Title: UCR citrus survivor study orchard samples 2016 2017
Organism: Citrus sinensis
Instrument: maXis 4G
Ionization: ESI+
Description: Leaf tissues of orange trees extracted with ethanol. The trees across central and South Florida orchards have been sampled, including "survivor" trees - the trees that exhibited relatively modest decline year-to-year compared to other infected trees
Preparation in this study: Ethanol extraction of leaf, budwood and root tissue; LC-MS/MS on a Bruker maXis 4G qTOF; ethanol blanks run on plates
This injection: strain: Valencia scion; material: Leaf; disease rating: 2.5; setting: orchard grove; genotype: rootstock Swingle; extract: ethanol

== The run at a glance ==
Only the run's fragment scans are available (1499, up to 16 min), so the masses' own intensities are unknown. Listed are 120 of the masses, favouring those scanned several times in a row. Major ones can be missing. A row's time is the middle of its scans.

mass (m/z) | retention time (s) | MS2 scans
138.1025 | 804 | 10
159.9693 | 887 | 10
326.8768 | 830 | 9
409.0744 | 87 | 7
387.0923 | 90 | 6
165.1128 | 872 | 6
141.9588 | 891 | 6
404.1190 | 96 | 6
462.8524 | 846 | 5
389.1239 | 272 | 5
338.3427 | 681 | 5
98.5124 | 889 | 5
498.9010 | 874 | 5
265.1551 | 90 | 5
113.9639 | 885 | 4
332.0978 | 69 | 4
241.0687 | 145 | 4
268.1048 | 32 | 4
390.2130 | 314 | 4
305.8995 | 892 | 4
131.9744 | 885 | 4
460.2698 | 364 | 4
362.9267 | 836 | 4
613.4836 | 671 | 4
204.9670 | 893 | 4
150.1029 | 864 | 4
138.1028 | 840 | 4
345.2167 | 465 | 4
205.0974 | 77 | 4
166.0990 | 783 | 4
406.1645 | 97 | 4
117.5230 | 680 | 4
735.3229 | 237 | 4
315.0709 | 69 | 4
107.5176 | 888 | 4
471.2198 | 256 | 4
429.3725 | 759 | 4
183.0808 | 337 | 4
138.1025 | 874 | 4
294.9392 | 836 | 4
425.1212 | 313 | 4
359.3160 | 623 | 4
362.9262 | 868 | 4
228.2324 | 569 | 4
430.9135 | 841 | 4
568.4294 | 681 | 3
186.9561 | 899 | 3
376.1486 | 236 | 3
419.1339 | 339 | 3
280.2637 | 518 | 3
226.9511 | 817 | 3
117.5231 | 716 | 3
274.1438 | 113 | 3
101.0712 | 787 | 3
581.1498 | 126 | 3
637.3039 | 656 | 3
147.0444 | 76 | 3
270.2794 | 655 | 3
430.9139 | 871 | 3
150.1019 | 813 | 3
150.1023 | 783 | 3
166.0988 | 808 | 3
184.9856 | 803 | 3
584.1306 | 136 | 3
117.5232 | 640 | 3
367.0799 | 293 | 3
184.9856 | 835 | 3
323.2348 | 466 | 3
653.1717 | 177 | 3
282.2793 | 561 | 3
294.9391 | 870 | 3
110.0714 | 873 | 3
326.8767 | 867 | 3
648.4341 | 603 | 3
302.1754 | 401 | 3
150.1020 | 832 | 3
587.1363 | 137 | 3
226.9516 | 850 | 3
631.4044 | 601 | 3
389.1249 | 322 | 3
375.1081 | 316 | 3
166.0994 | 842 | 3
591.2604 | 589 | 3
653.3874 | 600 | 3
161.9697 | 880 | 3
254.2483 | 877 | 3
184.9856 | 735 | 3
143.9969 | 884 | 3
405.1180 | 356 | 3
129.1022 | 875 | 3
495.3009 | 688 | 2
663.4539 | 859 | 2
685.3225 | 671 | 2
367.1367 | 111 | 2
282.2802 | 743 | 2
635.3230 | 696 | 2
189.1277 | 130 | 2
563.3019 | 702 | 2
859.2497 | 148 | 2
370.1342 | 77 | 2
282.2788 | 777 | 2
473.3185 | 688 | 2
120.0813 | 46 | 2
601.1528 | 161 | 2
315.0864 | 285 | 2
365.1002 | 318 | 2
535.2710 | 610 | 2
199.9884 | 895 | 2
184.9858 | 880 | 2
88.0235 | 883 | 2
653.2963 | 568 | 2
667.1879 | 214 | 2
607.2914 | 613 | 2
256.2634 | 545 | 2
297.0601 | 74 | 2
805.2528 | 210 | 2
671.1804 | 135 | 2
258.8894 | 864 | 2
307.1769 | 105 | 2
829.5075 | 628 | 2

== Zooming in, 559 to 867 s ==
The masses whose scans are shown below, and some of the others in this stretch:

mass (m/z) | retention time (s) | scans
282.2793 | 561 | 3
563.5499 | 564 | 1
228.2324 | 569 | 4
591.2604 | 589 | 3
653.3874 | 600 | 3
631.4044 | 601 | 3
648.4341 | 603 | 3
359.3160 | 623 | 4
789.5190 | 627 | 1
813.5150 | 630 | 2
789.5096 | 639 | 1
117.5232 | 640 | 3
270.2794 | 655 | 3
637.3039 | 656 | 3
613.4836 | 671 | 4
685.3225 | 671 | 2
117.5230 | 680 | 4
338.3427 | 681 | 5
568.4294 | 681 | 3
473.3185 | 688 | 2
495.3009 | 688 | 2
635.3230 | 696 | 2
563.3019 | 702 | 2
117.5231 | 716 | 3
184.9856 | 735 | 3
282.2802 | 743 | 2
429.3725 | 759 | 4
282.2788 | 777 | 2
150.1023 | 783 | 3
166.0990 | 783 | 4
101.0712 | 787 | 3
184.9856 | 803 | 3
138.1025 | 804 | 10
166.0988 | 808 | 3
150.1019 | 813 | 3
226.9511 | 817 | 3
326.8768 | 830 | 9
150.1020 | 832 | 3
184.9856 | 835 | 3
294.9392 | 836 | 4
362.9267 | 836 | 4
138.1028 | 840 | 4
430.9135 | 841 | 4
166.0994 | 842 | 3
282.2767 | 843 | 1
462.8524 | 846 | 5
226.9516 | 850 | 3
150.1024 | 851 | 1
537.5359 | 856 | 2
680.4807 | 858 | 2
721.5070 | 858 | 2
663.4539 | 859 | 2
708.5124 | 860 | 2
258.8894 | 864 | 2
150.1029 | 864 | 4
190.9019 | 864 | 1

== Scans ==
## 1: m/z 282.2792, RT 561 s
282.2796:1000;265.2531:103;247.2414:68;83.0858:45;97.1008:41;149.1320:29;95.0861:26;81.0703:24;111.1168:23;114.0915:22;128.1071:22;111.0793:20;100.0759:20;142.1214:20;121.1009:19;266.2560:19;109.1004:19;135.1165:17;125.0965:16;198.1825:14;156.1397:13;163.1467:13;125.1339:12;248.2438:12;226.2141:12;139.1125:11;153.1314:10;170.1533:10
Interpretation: Assigned product ions: 265.2531 C18H33O+, 247.2414 C18H31+, 83.0858 C6H11+. Ion formula C18H36NO+; adduct and structure open. May be an in-source fragment.

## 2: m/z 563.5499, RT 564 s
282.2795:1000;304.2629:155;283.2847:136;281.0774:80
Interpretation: Assigned product ions: 304.2629 C20H34NO+, 282.2795 C18H36NO+. Ion formula C36H71N2O2+; adduct and structure open.

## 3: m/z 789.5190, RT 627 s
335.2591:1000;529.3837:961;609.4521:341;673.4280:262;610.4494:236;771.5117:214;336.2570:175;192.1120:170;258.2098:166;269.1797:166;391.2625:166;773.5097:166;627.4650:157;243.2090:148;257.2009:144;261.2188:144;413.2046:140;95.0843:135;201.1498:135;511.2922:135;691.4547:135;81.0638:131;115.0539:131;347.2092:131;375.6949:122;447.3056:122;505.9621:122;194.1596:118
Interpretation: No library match. No confident formula. Mass differences fit H2O to 771.5117, C6H10O5 to 627.4650, C6H12O6 to 609.4521. Low-mass fragments fit 115.0539 C9H7+.

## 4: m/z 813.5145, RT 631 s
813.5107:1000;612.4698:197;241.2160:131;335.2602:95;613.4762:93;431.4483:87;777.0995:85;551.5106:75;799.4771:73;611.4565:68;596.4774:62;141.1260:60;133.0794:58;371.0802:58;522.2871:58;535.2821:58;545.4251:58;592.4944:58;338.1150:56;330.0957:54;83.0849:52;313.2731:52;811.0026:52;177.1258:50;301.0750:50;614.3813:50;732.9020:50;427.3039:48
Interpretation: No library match. No confident formula. Low-mass fragments fit 83.0849 C6H11+.

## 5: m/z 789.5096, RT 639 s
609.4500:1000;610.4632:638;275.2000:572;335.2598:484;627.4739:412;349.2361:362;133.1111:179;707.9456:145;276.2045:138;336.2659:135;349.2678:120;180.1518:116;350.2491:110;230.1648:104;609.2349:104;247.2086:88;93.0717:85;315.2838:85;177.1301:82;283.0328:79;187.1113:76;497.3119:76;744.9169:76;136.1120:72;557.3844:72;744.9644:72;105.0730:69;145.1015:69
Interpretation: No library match. No confident formula. Mass differences fit C6H12O6 to 609.4500. Low-mass fragments fit 145.1015 C11H13+, 136.1120 C9H14N+.

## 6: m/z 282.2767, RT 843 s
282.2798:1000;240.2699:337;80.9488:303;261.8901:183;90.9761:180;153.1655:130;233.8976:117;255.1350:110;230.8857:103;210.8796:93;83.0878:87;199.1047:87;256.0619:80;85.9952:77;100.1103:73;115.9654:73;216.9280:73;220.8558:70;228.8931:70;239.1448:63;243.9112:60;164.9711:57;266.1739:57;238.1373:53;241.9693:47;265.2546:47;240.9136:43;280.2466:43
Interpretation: Best ion formula, uncertain: C18H36NO+. This scan alone may not settle the call.

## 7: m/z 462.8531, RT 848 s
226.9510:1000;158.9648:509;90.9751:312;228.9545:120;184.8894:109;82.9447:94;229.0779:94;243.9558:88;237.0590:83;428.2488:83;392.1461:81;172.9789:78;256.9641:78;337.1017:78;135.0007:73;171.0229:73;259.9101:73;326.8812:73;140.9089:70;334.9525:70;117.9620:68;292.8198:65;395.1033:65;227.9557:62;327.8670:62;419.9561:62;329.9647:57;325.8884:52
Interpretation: Reads as inorganic or metal-containing ion. This scan alone may not settle the call.

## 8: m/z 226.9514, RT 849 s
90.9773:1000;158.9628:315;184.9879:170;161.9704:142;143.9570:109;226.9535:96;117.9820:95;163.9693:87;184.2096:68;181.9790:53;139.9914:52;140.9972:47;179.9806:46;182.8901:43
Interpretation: Reads as salt cluster ion.

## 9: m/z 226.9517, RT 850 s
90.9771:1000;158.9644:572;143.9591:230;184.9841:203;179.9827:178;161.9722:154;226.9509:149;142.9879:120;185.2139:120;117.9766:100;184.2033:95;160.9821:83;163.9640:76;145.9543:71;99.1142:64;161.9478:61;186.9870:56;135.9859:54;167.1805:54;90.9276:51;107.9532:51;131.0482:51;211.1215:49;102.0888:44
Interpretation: Reads as salt cluster ion. This scan alone may not settle the call.

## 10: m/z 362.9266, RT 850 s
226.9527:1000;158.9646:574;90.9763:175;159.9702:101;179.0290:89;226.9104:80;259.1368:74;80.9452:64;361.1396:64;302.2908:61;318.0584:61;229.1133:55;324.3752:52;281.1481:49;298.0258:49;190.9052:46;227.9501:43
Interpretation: Reads as salt cluster ion.

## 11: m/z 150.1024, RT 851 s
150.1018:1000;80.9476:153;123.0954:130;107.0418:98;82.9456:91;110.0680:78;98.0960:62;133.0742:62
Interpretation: Best ion formula, uncertain: C8H12N3+. This scan alone may not settle the call.

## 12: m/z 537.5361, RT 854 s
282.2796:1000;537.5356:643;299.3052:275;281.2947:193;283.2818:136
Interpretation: Assigned product ions: 299.3052 C18H39N2O+, 282.2796 C18H36NO+, 281.2947 C18H37N2+. [M+H]+ of C34H68N2O2; a weak lead is N-[2-(hexadecanoylamino)ethyl]hexadecanamide, CCCCCCCCCCCCCCCC(=O)NCCNC(=O)CCCCCCCCCCCCCCC or something close to it. Likely class: Fatty Acyls.

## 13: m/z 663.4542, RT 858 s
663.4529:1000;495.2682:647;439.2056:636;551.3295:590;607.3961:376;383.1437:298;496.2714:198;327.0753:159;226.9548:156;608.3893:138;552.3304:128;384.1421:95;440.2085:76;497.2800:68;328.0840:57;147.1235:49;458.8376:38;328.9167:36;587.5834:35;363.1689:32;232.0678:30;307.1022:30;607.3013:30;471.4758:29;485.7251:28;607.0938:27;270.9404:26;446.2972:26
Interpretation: [M+H]+ of C42H63O4P, probably Tris(2,4-di-tert-butylphenyl)phosphate, CC(C)(C)c1ccc(OP(=O)(Oc2ccc(C(C)(C)C)cc2C(C)(C)C)Oc2ccc(C(C)(C)C)cc2C(C)(C)C)c(C(C)(C)C)c1. Likely class: Organic phosphoric acids and derivatives.
Structure candidates for C42H63O4P [M+H]+, most likely first:
- Tris(2,4-di-tert-butylphenyl)phosphate, CC(C)(C)c1ccc(OP(=O)(Oc2ccc(C(C)(C)C)cc2C(C)(C)C)Oc2ccc(C(C)(C)C)cc2C(C)(C)C)c(C(C)(C)C)c1, p=0.81
- other, p=0.19

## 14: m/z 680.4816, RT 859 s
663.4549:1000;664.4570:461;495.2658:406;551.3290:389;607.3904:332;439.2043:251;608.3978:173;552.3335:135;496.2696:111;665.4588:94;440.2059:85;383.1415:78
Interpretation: Appears at about the same time as scan 13, and the two masses fit one molecule, C42H63O4P, as [M+H]+ there and [M+NH4]+ here. [M+NH4]+ of C42H63O4P, probably Tris(2,4-di-tert-butylphenyl)phosphate, CC(C)(C)c1ccc(OP(=O)(Oc2ccc(C(C)(C)C)cc2C(C)(C)C)Oc2ccc(C(C)(C)C)cc2C(C)(C)C)c(C(C)(C)C)c1. Likely class: Organic phosphoric acids and derivatives.
Structure candidates for C42H63O4P [M+NH4]+, most likely first:
- Tris(2,4-di-tert-butylphenyl)phosphate, CC(C)(C)c1ccc(OP(=O)(Oc2ccc(C(C)(C)C)cc2C(C)(C)C)Oc2ccc(C(C)(C)C)cc2C(C)(C)C)c(C(C)(C)C)c1, p=0.79
- other, p=0.21

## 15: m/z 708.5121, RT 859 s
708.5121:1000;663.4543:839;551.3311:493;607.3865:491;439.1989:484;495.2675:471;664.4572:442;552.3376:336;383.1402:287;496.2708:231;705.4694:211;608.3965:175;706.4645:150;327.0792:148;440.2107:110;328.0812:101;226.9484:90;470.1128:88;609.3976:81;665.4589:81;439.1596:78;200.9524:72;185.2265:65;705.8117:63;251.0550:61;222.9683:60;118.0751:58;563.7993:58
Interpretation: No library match. Tentative formulas, best first: C37H75NO9P+ 0.11. Mass differences fit C2H7N to 663.4543.

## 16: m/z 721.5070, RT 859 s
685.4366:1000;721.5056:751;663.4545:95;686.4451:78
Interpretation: Best ion formula, uncertain: C44H70N2O4P+. Another ion of the same compound would help confirm this. Some main peaks are unassigned, so the spectrum may be mixed.

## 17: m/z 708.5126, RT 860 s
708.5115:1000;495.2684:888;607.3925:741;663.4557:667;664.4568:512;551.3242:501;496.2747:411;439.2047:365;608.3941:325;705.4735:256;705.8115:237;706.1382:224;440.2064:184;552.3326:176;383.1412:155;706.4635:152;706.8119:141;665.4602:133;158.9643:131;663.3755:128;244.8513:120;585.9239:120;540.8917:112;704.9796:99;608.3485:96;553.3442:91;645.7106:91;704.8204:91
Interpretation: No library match. Tentative formulas, best first: C37H75NO9P+ 0.13. Mass differences fit C2H7N to 663.4557.

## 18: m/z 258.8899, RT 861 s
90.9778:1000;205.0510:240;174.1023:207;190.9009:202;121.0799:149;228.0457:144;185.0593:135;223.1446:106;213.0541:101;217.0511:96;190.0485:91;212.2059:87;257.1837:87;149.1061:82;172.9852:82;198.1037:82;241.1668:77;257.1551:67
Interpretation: Reads as inorganic or metal-containing ion. This scan alone may not settle the call.

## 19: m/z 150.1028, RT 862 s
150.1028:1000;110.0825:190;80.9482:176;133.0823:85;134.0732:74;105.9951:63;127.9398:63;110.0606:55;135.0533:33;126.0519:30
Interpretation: Best ion formula, uncertain: C8H12N3+. This scan alone may not settle the call.

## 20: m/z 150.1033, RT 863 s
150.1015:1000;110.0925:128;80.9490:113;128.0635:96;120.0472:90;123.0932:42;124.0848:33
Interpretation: Best ion formula, uncertain: C8H12N3+. This scan alone may not settle the call.

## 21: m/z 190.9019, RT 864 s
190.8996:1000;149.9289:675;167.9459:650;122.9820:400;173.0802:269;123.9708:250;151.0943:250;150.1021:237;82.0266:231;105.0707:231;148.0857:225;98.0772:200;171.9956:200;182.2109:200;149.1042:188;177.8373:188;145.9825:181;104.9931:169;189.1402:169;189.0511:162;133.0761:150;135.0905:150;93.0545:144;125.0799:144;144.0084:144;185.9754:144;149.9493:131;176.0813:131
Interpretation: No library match. No confident formula.

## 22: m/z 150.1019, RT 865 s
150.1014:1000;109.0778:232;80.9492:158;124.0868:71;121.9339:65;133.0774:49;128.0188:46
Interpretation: Ion formula C8H12N3+; adduct and structure open. This scan alone may not settle the call.

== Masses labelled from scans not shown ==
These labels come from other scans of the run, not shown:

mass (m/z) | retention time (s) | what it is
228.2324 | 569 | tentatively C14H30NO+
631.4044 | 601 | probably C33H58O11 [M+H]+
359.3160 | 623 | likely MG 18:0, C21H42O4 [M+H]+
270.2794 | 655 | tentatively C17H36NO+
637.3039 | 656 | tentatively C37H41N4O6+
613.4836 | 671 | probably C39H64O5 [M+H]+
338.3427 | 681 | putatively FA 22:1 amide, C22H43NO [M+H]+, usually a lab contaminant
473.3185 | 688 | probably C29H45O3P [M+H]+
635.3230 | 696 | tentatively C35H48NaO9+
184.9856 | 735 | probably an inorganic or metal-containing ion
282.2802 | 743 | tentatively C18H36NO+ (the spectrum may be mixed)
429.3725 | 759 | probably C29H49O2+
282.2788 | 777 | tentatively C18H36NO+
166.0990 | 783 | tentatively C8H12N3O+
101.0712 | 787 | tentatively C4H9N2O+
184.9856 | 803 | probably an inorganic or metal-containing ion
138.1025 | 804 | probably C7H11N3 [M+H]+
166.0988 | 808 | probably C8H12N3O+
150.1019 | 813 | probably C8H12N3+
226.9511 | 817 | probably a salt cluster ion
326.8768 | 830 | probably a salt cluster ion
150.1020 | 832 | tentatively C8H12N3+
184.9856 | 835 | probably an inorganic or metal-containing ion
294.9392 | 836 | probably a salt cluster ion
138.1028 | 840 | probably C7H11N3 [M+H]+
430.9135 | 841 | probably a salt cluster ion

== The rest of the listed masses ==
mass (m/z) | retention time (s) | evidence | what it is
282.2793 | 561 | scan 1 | C18H36NO+
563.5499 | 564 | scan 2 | C36H71N2O2+
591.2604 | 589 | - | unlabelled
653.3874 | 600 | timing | probably [M+Na]+ of the molecule that gives 631.4044 (C33H58O11)
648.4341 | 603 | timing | probably [M+NH4]+ of the molecule that gives 631.4044 (C33H58O11)
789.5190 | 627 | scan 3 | unlabelled
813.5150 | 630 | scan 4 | unlabelled
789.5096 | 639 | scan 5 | unlabelled
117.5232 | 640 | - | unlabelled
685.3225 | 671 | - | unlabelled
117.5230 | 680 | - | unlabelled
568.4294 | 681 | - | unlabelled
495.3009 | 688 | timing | probably [M+Na]+ of the molecule that gives 473.3185 (C29H45O3P)
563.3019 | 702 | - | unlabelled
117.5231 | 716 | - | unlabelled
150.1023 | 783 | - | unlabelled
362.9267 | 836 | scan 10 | probably a salt cluster ion
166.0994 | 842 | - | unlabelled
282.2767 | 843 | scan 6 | tentatively C18H36NO+
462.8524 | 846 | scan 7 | probably an inorganic or metal-containing ion
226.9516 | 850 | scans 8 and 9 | probably a salt cluster ion
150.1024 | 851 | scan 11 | tentatively C8H12N3+
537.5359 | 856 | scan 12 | tentatively N-[2-(hexadecanoylamino)ethyl]hexadecanamide or an isomer, C34H68N2O2 [M+H]+, usually a lab contaminant
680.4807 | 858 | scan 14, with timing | probably [M+NH4]+ of the molecule that gives 663.4539 (likely Tris(2,4-di-tert-butylphenyl)phosphate), usually a lab contaminant
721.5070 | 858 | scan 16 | tentatively C44H70N2O4P+ (the spectrum may be mixed)
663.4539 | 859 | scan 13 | likely Tris(2,4-di-tert-butylphenyl)phosphate, C42H63O4P [M+H]+, usually a lab contaminant
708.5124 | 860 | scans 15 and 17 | unlabelled
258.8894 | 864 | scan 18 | probably an inorganic or metal-containing ion
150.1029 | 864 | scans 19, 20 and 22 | tentatively C8H12N3+
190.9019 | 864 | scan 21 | unlabelled

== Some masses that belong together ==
- At 601 s, 3 masses probably come from one molecule, C33H58O11: 631.4044 [M+H]+, 653.3874 [M+Na]+ and 648.4341 [M+NH4]+.
- At 688 s, 2 masses probably come from one molecule, C29H45O3P: 473.3185 [M+H]+ and 495.3009 [M+Na]+.
- At 859 s, 2 masses probably come from one molecule, likely Tris(2,4-di-tert-butylphenyl)phosphate (C42H63O4P), usually a lab contaminant: 663.4539 [M+H]+ and 680.4807 [M+NH4]+.